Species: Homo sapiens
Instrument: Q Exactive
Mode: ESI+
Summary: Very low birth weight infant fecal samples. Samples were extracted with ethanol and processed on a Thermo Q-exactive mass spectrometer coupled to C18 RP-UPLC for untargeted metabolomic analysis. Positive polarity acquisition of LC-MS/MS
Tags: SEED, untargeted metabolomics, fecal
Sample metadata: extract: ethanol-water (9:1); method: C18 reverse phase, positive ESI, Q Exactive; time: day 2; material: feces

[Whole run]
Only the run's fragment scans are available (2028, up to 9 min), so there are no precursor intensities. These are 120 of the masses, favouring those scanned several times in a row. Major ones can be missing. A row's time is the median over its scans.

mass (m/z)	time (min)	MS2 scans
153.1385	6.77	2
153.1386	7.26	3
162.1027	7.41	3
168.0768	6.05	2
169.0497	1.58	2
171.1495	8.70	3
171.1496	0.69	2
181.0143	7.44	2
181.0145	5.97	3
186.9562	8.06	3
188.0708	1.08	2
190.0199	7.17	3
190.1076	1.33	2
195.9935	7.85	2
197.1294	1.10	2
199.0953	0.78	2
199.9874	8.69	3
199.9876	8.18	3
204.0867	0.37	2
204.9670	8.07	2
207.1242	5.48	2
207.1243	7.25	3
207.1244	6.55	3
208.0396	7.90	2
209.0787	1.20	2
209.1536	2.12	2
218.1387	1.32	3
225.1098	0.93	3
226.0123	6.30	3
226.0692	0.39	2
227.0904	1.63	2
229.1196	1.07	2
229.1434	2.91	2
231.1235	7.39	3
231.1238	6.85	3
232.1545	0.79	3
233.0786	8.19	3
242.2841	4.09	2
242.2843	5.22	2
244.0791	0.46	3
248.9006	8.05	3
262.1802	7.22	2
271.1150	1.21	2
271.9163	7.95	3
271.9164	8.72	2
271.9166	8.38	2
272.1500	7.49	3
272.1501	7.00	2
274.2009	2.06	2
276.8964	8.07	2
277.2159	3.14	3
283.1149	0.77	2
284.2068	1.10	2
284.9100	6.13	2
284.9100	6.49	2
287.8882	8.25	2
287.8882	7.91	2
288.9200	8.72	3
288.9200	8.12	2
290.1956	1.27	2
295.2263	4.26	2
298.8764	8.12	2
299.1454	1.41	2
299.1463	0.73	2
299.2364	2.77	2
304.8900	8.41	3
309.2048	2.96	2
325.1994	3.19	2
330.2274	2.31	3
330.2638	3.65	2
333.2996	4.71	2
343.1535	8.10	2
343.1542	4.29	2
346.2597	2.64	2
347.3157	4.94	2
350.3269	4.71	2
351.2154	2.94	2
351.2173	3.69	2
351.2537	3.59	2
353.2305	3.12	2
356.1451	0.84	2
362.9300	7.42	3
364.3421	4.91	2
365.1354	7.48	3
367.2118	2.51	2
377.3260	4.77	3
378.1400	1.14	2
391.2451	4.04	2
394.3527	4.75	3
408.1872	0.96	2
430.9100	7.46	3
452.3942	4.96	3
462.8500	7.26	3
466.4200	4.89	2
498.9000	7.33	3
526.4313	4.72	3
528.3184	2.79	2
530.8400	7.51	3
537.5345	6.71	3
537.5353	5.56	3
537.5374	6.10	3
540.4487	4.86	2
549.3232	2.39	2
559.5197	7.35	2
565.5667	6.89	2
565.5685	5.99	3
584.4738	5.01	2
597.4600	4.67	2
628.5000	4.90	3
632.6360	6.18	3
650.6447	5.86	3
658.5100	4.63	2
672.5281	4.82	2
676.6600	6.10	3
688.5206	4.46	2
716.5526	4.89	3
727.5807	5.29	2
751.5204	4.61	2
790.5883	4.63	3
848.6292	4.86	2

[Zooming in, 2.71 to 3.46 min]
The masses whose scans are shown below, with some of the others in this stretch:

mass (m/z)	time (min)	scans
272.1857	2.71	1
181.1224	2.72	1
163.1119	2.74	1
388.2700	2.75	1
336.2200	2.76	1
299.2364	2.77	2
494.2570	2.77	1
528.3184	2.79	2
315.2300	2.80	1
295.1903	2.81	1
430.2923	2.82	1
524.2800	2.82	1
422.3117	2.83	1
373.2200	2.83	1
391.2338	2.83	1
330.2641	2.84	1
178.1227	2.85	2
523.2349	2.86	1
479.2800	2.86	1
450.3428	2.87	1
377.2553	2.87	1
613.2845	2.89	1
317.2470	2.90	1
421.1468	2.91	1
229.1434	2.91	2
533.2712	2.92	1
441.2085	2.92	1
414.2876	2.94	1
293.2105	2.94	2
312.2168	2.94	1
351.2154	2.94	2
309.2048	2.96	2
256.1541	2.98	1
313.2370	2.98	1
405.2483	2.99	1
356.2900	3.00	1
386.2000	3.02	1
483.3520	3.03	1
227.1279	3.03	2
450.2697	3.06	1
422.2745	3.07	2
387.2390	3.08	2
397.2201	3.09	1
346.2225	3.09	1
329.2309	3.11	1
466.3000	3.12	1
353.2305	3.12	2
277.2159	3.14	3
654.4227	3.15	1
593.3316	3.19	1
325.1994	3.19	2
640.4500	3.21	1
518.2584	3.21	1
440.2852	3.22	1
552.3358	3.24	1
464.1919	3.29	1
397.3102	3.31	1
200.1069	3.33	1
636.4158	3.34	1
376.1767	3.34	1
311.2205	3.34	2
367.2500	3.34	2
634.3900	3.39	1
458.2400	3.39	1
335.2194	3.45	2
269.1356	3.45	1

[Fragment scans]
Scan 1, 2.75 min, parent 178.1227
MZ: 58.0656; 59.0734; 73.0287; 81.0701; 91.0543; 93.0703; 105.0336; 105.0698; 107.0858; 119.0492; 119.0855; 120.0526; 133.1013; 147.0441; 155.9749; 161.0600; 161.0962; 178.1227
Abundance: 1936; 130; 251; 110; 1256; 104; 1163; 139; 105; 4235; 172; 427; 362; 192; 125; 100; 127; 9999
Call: Ion formula C11H16NO+; adduct and structure open. Estimated probability 1.00.
Ranked candidates for C11H16NO [M]+:
(2-formylphenyl)methyl-trimethylazanium, C[N+](C)(C)Cc1ccccc1C=O (0.16)
trimethyl(phenacyl)azanium, C[N+](C)(C)CC(=O)c1ccccc1 (0.09)
(3-formylphenyl)methyl-trimethylazanium, C[N+](C)(C)Cc1cccc(C=O)c1 (0.06)
not listed (0.69)
Peak assignments:
178.1227 C11H16NO+ precursor
133.1013 C10H13+ loss of CH3NO
119.0855 C9H11+ loss of C2H5NO
119.0492 C8H7O+ loss of C3H9N
105.0336 C7H5O+ loss of C4H11N
91.0543 C7H7+ loss of C4H9NO
58.0656 C3H8N+

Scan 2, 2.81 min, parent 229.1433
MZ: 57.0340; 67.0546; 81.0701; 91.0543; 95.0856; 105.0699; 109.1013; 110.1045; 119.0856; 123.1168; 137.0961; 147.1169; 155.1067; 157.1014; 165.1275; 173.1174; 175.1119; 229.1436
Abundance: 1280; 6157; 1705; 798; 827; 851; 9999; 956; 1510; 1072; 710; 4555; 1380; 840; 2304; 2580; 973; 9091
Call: Ion formula C12H21O4+; adduct and structure open. Estimated probability 1.00.
Peak assignments:
229.1436 C12H21O4+ precursor
175.1119 C12H15O+ loss of 3 H2O
173.1174 C9H17O3+ loss of C3H4O
165.1275 C11H17O+ loss of CH2O2 + H2O
157.1014 C12H13+
155.1067 C9H15O2+ loss of C3H6O2
147.1169 C11H15+
137.0961 C9H13O+ loss of C3H8O3
123.1168 C9H15+
119.0856 C9H11+
109.1013 C8H13+
105.0699 C8H9+
95.0856 C7H11+
91.0543 C7H7+
81.0701 C6H9+
67.0546 C5H7+
57.0340 C3H5O+

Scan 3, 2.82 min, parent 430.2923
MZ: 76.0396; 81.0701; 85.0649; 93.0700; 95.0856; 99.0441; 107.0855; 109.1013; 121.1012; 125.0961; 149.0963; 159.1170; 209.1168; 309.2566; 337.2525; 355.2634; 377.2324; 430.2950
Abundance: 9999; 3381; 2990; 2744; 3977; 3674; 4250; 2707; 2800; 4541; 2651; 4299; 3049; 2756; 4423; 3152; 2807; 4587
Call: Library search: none. Ranked ion formulas (unconfirmed): C26H40NO4+, score 0.31. Small ions: 159.1170 C12H15+, 121.1012 C9H13+, 109.1013 C8H13+, 107.0855 C8H11+, 95.0856 C7H11+, 93.0700 C7H9+, 81.0701 C6H9+, 76.0396 C2H6NO2+.

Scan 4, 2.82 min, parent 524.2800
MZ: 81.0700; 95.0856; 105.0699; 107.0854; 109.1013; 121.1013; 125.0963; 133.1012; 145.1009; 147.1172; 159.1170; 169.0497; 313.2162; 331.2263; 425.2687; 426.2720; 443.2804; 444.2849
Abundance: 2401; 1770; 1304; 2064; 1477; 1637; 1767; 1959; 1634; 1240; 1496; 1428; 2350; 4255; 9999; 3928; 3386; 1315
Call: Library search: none. Formula: undetermined. Small ions: 159.1170 C12H15+, 147.1172 C11H15+, 145.1009 C11H13+, 133.1012 C10H13+, 121.1013 C9H13+, 109.1013 C8H13+, 107.0854 C8H11+, 105.0699 C8H9+, 95.0856 C7H11+, 81.0700 C6H9+.

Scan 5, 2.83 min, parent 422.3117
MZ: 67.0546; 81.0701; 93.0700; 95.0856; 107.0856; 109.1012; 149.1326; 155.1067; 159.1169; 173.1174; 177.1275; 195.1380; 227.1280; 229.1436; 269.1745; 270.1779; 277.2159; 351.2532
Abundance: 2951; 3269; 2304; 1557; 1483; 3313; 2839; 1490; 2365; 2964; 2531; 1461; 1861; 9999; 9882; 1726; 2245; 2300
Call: Ion C21H44NO7+, likely [M+NH4]+ of C21H40O7; structure open. Estimated probability 0.89. Class: Fatty Acyls.
Peak assignments:
351.2532 C21H35O4+
277.2159 C18H29O2+
229.1436 C12H21O4+
227.1280 C12H19O4+
195.1380 C12H19O2+
177.1275 C12H17O+
173.1174 C9H17O3+
159.1169 C12H15+
155.1067 C9H15O2+
149.1326 C11H17+
109.1012 C8H13+
107.0856 C8H11+
95.0856 C7H11+
93.0700 C7H9+
81.0701 C6H9+
67.0546 C5H7+

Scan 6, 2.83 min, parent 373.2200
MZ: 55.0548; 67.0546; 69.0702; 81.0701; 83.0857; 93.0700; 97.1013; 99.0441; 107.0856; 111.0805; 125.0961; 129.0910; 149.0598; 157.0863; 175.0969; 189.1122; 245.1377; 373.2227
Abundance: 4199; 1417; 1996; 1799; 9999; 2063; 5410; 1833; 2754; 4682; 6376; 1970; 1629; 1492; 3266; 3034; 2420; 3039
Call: Tentative composition C19H33O7+. Estimated probability 0.88.
Peak assignments:
373.2227 C19H33O7+ precursor
245.1377 C12H21O5+
189.1122 C9H17O4+
175.0969 C8H15O4+
157.0863 C8H13O3+
149.0598 C9H9O2+
129.0910 C7H13O2+
125.0961 C8H13O+
111.0805 C7H11O+
107.0856 C8H11+
99.0441 C5H7O2+
97.1013 C7H13+
93.0700 C7H9+
83.0857 C6H11+
81.0701 C6H9+
69.0702 C5H9+
67.0546 C5H7+
55.0548 C4H7+

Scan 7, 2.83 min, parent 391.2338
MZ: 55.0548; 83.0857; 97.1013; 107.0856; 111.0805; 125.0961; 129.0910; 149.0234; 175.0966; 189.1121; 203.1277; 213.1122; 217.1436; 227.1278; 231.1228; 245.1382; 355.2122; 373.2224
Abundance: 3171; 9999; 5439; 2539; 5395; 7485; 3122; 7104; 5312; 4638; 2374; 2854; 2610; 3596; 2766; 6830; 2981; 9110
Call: Tentative composition C19H35O8+.
Peak assignments:
373.2224 C19H33O7+ loss of H2O
355.2122 C19H31O6+ loss of 2 H2O
245.1382 C12H21O5+
231.1228 C11H19O5+
227.1278 C12H19O4+
217.1436 C11H21O4+
213.1122 C11H17O4+
203.1277 C10H19O4+
189.1121 C9H17O4+
175.0966 C8H15O4+
149.0234 C8H5O3+
129.0910 C7H13O2+
125.0961 C8H13O+
111.0805 C7H11O+
107.0856 C8H11+
97.1013 C7H13+
83.0857 C6H11+
55.0548 C4H7+

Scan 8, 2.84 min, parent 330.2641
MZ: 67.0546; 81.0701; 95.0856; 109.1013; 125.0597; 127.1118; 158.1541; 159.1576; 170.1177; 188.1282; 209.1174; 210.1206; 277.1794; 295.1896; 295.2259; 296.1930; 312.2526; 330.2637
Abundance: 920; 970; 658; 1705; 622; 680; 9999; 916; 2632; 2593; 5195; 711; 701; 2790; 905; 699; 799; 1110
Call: Ion C18H36NO4+, likely [M+H]+ of C18H35NO4; structure open. Estimated probability 0.75.
Peak assignments:
330.2637 C18H36NO4+ precursor
312.2526 C18H34NO3+ loss of H2O
295.2259 C18H31O3+ loss of H2O + NH3
188.1282 C9H18NO3+
170.1177 C9H16NO2+
158.1541 C9H20NO+
127.1118 C8H15O+
125.0597 C7H9O2+
109.1013 C8H13+
95.0856 C7H11+
81.0701 C6H9+
67.0546 C5H7+

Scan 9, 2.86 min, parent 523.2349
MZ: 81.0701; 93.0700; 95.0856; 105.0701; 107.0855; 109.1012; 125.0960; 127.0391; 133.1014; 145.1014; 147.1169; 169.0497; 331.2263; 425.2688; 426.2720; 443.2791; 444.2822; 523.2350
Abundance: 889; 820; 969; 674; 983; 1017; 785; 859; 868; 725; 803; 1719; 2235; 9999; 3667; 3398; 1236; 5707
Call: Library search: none. Formula: undetermined. Mass differences fit SO3 to 443.2791. Small ions: 147.1169 C11H15+, 145.1014 C11H13+, 133.1014 C10H13+, 109.1012 C8H13+, 107.0855 C8H11+, 105.0701 C8H9+, 95.0856 C7H11+, 93.0700 C7H9+, 81.0701 C6H9+.

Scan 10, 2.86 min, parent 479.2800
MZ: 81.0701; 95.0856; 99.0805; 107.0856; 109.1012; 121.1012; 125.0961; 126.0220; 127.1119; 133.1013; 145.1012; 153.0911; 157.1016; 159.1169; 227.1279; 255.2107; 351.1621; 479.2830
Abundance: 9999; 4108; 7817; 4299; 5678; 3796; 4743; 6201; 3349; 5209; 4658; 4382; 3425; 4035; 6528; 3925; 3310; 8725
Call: Tentative composition C27H43O5S+. Estimated probability 0.56.
Peak assignments:
479.2830 C27H43O5S+ precursor
351.1621 C19H27O4S+
255.2107 C19H27+
227.1279 C12H19O4+
159.1169 C12H15+
157.1016 C12H13+
153.0911 C9H13O2+
145.1012 C11H13+
133.1013 C10H13+
127.1119 C8H15O+
125.0961 C8H13O+
121.1012 C9H13+
109.1012 C8H13+
107.0856 C8H11+
99.0805 C6H11O+
95.0856 C7H11+
81.0701 C6H9+

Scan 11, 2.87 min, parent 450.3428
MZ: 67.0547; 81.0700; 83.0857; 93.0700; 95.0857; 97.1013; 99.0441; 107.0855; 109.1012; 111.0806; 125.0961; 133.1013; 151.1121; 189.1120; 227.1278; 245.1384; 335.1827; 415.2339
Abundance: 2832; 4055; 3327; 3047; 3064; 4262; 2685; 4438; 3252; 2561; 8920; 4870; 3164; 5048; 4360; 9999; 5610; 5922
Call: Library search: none. Formula: undetermined. Small ions: 133.1013 C10H13+, 109.1012 C8H13+, 107.0855 C8H11+, 97.1013 C7H13+, 95.0857 C7H11+, 93.0700 C7H9+, 83.0857 C6H11+, 81.0700 C6H9+, 67.0547 C5H7+.

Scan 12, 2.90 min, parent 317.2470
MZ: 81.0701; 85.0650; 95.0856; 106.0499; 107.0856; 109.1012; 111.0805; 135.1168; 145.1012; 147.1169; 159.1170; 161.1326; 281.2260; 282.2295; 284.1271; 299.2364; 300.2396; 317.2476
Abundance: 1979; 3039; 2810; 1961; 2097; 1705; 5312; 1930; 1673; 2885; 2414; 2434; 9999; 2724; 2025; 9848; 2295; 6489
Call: Level 3: C21H32O2 | [M+H]+ | pregnenolone or isomer | CC(=O)C1CCC2C3CC=C4CC(O)CCC4(C)C3CCC12C. Compound class: Steroids and steroid derivatives.
Peak assignments:
317.2476 C21H33O2+ precursor
299.2364 C21H31O+ loss of H2O
281.2260 C21H29+ loss of 2 H2O
161.1326 C12H17+
159.1170 C12H15+
147.1169 C11H15+
145.1012 C11H13+
135.1168 C10H15+
109.1012 C8H13+
107.0856 C8H11+
95.0856 C7H11+
85.0650 C5H9O+
81.0701 C6H9+

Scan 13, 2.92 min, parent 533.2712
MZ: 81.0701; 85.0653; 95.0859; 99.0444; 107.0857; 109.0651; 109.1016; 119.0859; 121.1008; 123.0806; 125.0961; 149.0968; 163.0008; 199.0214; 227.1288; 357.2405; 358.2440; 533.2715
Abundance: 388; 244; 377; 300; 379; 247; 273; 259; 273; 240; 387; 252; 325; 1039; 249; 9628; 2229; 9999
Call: Ion C27H42NaO9+, likely [M+Na]+ of C27H42O9; structure open. Estimated probability 0.84. Class: Steroids and steroid derivatives.
Ranked candidates for C27H42O9 [M+Na]+:
17alpha-hydroxypregnanolone glucuronide, CC(=O)C1(O)CCC2C3CCC4CC(OC5OC(C(=O)O)C(O)C(O)C5O)CCC4(C)C3CCC21C (0.08)
CC12CCC(O)CC1CCC1C2CCC2(C)C(C(=O)COC3OC(C(=O)O)C(O)C(O)C3O)CCC12 (0.06)
not listed (0.86)
Peak assignments:
533.2715 C27H42NaO9+ precursor
357.2405 C21H34NaO3+
199.0214 C6H8NaO6+
125.0961 C8H13O+
81.0701 C6H9+

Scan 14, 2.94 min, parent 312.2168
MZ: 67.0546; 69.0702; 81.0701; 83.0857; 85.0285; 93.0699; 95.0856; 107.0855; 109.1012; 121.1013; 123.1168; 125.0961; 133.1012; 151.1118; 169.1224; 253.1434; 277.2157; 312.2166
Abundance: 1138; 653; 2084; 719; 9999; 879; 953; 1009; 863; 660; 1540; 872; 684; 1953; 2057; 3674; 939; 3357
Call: [M+H]+ of CAR 10:2, C17H29NO4 (rule-based lipid annotation).
Peak assignments:
312.2166 C17H30NO4+ precursor
253.1434 C14H21O4+ loss of C3H9N
169.1224 C10H17O2+
151.1118 C10H15O+
133.1012 C10H13+
125.0961 C8H13O+
123.1168 C9H15+
121.1013 C9H13+
109.1012 C8H13+
107.0855 C8H11+
95.0856 C7H11+
93.0699 C7H9+
85.0285 C4H5O2+
83.0857 C6H11+
81.0701 C6H9+
69.0702 C5H9+
67.0546 C5H7+

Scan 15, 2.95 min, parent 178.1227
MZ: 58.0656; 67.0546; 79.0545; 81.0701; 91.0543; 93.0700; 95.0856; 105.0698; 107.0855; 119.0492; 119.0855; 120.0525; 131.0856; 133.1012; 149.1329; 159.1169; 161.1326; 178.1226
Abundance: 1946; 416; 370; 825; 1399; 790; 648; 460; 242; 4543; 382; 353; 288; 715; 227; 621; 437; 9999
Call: Ion formula C11H16NO+; adduct and structure open. Estimated probability 1.00.
Ranked candidates for C11H16NO [M]+:
(2-formylphenyl)methyl-trimethylazanium, C[N+](C)(C)Cc1ccccc1C=O (0.16)
trimethyl(phenacyl)azanium, C[N+](C)(C)CC(=O)c1ccccc1 (0.09)
(3-formylphenyl)methyl-trimethylazanium, C[N+](C)(C)Cc1cccc(C=O)c1 (0.06)
not listed (0.69)
Peak assignments:
178.1226 C11H16NO+ precursor
133.1012 C10H13+ loss of CH3NO
131.0856 C10H11+ loss of CH5NO
119.0855 C9H11+ loss of C2H5NO
119.0492 C8H7O+ loss of C3H9N
107.0855 C8H11+ loss of C3H5NO
105.0698 C8H9+ loss of C3H7NO
95.0856 C7H11+ loss of C4H5NO
93.0700 C7H9+ loss of C4H7NO
91.0543 C7H7+ loss of C4H9NO
81.0701 C6H9+ loss of C5H7NO
79.0545 C6H7+ loss of C5H9NO
67.0546 C5H7+
58.0656 C3H8N+

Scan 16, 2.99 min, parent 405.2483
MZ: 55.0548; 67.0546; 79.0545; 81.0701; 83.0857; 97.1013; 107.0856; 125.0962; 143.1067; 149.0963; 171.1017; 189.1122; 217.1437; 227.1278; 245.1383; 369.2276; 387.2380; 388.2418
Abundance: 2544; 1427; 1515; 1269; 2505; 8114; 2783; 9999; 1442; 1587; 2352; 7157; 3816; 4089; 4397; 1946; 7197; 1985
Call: Tentative composition C20H37O8+.
Peak assignments:
387.2380 C20H35O7+ loss of H2O
369.2276 C20H33O6+ loss of 2 H2O
245.1383 C12H21O5+
227.1278 C12H19O4+
217.1437 C11H21O4+
189.1122 C9H17O4+
171.1017 C9H15O3+
149.0963 C10H13O+
143.1067 C8H15O2+
125.0962 C8H13O+
107.0856 C8H11+
97.1013 C7H13+
83.0857 C6H11+
81.0701 C6H9+
79.0545 C6H7+
67.0546 C5H7+
55.0548 C4H7+

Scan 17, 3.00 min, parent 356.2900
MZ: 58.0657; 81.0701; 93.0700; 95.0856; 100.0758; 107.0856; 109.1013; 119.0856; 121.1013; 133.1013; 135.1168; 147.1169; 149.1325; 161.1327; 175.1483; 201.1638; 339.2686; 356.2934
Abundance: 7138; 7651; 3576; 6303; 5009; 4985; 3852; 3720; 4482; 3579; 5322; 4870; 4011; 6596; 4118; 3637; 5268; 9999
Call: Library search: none. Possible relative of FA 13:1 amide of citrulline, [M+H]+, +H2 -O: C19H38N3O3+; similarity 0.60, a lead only. Formula: undetermined. Small ions: 161.1327 C12H17+, 149.1325 C11H17+, 147.1169 C11H15+, 135.1168 C10H15+, 133.1013 C10H13+, 121.1013 C9H13+, 119.0856 C9H11+, 109.1013 C8H13+, 107.0856 C8H11+, 95.0856 C7H11+, 93.0700 C7H9+, 81.0701 C6H9+, 58.0657 C3H8N+.

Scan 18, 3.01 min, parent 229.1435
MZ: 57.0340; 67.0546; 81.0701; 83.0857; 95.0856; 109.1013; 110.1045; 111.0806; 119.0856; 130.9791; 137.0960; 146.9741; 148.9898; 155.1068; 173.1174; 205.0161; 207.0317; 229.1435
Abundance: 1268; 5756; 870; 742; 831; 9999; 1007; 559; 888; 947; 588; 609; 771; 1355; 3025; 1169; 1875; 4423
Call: Ion C12H21O4+, likely [M+H]+ of C12H20O4; structure open. Estimated probability 0.96.
Peak assignments:
229.1435 C12H21O4+ precursor
173.1174 C9H17O3+ loss of C3H4O
155.1068 C9H15O2+ loss of C3H6O2
137.0960 C9H13O+ loss of C3H8O3
119.0856 C9H11+
111.0806 C7H11O+
109.1013 C8H13+
95.0856 C7H11+
83.0857 C6H11+
81.0701 C6H9+
67.0546 C5H7+
57.0340 C3H5O+

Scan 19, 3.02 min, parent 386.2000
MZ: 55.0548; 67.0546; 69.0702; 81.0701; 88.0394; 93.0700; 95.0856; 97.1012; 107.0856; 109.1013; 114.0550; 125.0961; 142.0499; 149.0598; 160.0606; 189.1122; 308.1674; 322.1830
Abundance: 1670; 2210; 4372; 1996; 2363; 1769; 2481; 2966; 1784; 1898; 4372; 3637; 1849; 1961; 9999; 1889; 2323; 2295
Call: Tentative composition C19H32NO5S+. Estimated probability 0.50.
Peak assignments:
322.1830 C18H28NO2S+ loss of CH2O2 + H2O
308.1674 C17H26NO2S+ loss of C2H6O3
189.1122 C9H17O4+
160.0606 C6H10NO4+
149.0598 C9H9O2+
142.0499 C6H8NO3+
125.0961 C8H13O+
114.0550 C5H8NO2+
109.1013 C8H13+
107.0856 C8H11+
97.1012 C7H13+
95.0856 C7H11+
93.0700 C7H9+
88.0394 C3H6NO2+
81.0701 C6H9+
69.0702 C5H9+
67.0546 C5H7+
55.0548 C4H7+

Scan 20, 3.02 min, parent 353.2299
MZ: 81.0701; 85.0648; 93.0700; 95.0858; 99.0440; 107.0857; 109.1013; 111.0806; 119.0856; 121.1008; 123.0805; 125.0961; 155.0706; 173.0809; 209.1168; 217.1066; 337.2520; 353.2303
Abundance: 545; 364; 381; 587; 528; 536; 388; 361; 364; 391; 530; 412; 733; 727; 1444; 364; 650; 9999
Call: Tentative composition C20H33O5+. This scan alone may not settle the call. Estimated probability 0.76.
Peak assignments:
353.2303 C20H33O5+ precursor
217.1066 C10H17O5+
209.1168 C12H17O3+
173.0809 C8H13O4+
155.0706 C8H11O3+
125.0961 C8H13O+
123.0805 C8H11O+
121.1008 C9H13+
119.0856 C9H11+
111.0806 C7H11O+
109.1013 C8H13+
107.0857 C8H11+
99.0440 C5H7O2+
95.0858 C7H11+
93.0700 C7H9+
85.0648 C5H9O+
81.0701 C6H9+

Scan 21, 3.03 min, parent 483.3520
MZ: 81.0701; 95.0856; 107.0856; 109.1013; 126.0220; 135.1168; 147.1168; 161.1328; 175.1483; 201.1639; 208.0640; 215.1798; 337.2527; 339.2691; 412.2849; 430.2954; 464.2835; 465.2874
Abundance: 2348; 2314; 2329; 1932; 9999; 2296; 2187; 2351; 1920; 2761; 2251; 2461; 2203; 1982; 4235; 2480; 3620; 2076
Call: Ion formula C24H51O9+; adduct and structure open. This scan alone may not settle the call. Estimated probability 0.93.
Peak assignments:
215.1798 C16H23+
201.1639 C15H21+
175.1483 C13H19+
161.1328 C12H17+
147.1168 C11H15+
135.1168 C10H15+
109.1013 C8H13+
107.0856 C8H11+
95.0856 C7H11+
81.0701 C6H9+

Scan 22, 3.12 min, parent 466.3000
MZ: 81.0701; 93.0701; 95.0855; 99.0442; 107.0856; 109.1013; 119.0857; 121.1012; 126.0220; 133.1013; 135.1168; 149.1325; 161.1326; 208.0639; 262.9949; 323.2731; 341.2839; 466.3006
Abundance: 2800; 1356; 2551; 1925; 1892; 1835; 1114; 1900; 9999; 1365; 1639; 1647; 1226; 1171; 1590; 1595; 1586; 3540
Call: Tentative composition C26H44NO4S+. This scan alone may not settle the call. Estimated probability 0.79.
Peak assignments:
466.3006 C26H44NO4S+ precursor
341.2839 C24H37O+
323.2731 C24H35+
208.0639 C7H14NO4S+
161.1326 C12H17+
149.1325 C11H17+
135.1168 C10H15+
133.1013 C10H13+
126.0220 C2H8NO3S+
121.1012 C9H13+
119.0857 C9H11+
109.1013 C8H13+
107.0856 C8H11+
99.0442 C5H7O2+
95.0855 C7H11+
93.0701 C7H9+
81.0701 C6H9+

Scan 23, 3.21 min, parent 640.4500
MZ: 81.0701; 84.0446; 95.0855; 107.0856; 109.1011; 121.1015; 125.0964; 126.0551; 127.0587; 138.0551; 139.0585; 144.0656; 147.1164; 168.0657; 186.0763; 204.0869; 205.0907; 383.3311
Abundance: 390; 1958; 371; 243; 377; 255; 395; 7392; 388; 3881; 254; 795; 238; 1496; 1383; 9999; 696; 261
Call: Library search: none. Formula: undetermined. Small ions: 144.0656 C6H10NO3+, 84.0446 C4H6NO+.

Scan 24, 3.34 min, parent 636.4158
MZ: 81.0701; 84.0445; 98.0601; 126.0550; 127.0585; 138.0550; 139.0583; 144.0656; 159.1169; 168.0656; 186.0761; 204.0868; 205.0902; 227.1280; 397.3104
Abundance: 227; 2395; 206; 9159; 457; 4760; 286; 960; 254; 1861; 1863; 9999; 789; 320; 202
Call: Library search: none. Formula: undetermined. Small ions: 144.0656 C6H10NO3+, 84.0445 C4H6NO+.

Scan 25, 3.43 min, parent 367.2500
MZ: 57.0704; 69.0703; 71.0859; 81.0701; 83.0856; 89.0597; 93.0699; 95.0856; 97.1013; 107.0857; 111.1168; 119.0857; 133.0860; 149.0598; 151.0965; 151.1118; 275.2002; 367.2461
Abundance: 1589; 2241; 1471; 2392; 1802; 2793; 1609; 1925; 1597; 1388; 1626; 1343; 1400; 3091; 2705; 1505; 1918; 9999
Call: Tentative composition C21H35O5+. This scan alone may not settle the call. Estimated probability 0.78.
Peak assignments:
367.2461 C21H35O5+ precursor
275.2002 C18H27O2+ loss of C3H8O3
151.1118 C10H15O+
151.0965 C6H15O4+
149.0598 C9H9O2+
119.0857 C9H11+
111.1168 C8H15+
107.0857 C8H11+
97.1013 C7H13+
95.0856 C7H11+
93.0699 C7H9+
83.0856 C6H11+
81.0701 C6H9+
71.0859 C5H11+
69.0703 C5H9+
57.0704 C4H9+

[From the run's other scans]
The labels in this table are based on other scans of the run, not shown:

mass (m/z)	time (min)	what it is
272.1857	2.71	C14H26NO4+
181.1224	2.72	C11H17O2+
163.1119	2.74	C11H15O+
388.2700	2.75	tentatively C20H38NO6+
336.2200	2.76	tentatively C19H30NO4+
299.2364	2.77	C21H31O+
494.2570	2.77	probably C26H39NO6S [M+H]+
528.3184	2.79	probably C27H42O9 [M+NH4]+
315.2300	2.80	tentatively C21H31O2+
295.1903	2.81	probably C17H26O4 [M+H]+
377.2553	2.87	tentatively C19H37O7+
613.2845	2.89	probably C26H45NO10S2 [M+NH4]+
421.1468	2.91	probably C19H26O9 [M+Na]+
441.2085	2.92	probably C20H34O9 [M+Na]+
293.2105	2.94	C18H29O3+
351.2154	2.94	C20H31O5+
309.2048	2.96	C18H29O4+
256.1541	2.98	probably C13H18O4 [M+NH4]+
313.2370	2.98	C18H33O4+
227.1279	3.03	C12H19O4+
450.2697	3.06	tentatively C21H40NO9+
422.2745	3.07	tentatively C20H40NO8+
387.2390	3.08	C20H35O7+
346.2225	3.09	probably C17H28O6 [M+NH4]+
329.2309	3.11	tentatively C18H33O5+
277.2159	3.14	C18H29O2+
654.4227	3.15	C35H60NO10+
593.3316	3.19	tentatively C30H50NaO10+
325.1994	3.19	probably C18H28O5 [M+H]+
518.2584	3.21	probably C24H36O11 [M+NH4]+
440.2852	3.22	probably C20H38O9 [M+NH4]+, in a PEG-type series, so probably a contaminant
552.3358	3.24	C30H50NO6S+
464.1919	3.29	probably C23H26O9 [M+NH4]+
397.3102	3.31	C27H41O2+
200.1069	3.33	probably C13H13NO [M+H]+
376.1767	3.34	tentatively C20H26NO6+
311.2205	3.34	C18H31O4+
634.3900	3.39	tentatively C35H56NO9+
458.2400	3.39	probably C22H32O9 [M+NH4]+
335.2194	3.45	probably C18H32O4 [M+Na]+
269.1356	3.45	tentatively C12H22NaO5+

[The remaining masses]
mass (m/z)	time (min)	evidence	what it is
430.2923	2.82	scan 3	unlabelled
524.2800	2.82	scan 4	unlabelled
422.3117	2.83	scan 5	probably C21H40O7 [M+NH4]+
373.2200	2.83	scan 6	tentatively C19H33O7+
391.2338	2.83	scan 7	tentatively C19H35O8+
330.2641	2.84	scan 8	probably C18H35NO4 [M+H]+
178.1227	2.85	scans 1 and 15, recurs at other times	C11H16NO+ (perhaps background, or a peak's tail)
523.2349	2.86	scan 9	unlabelled
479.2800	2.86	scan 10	tentatively C27H43O5S+
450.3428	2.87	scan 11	unlabelled
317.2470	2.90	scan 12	tentatively pregnenolone or an isomer, C21H32O2 [M+H]+
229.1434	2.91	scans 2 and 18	probably C12H20O4 [M+H]+
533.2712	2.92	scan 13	probably C27H42O9 [M+Na]+
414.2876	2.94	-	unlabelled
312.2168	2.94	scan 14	CAR 10:2, C17H29NO4 [M+H]+
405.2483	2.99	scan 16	tentatively C20H37O8+
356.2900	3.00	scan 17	unlabelled
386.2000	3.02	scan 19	tentatively C19H32NO5S+
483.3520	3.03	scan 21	probably C24H51O9+
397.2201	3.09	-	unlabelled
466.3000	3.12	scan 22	tentatively C26H44NO4S+
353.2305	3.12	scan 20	tentatively C20H33O5+
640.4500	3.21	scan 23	unlabelled
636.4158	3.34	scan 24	unlabelled
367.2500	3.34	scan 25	tentatively C21H35O5+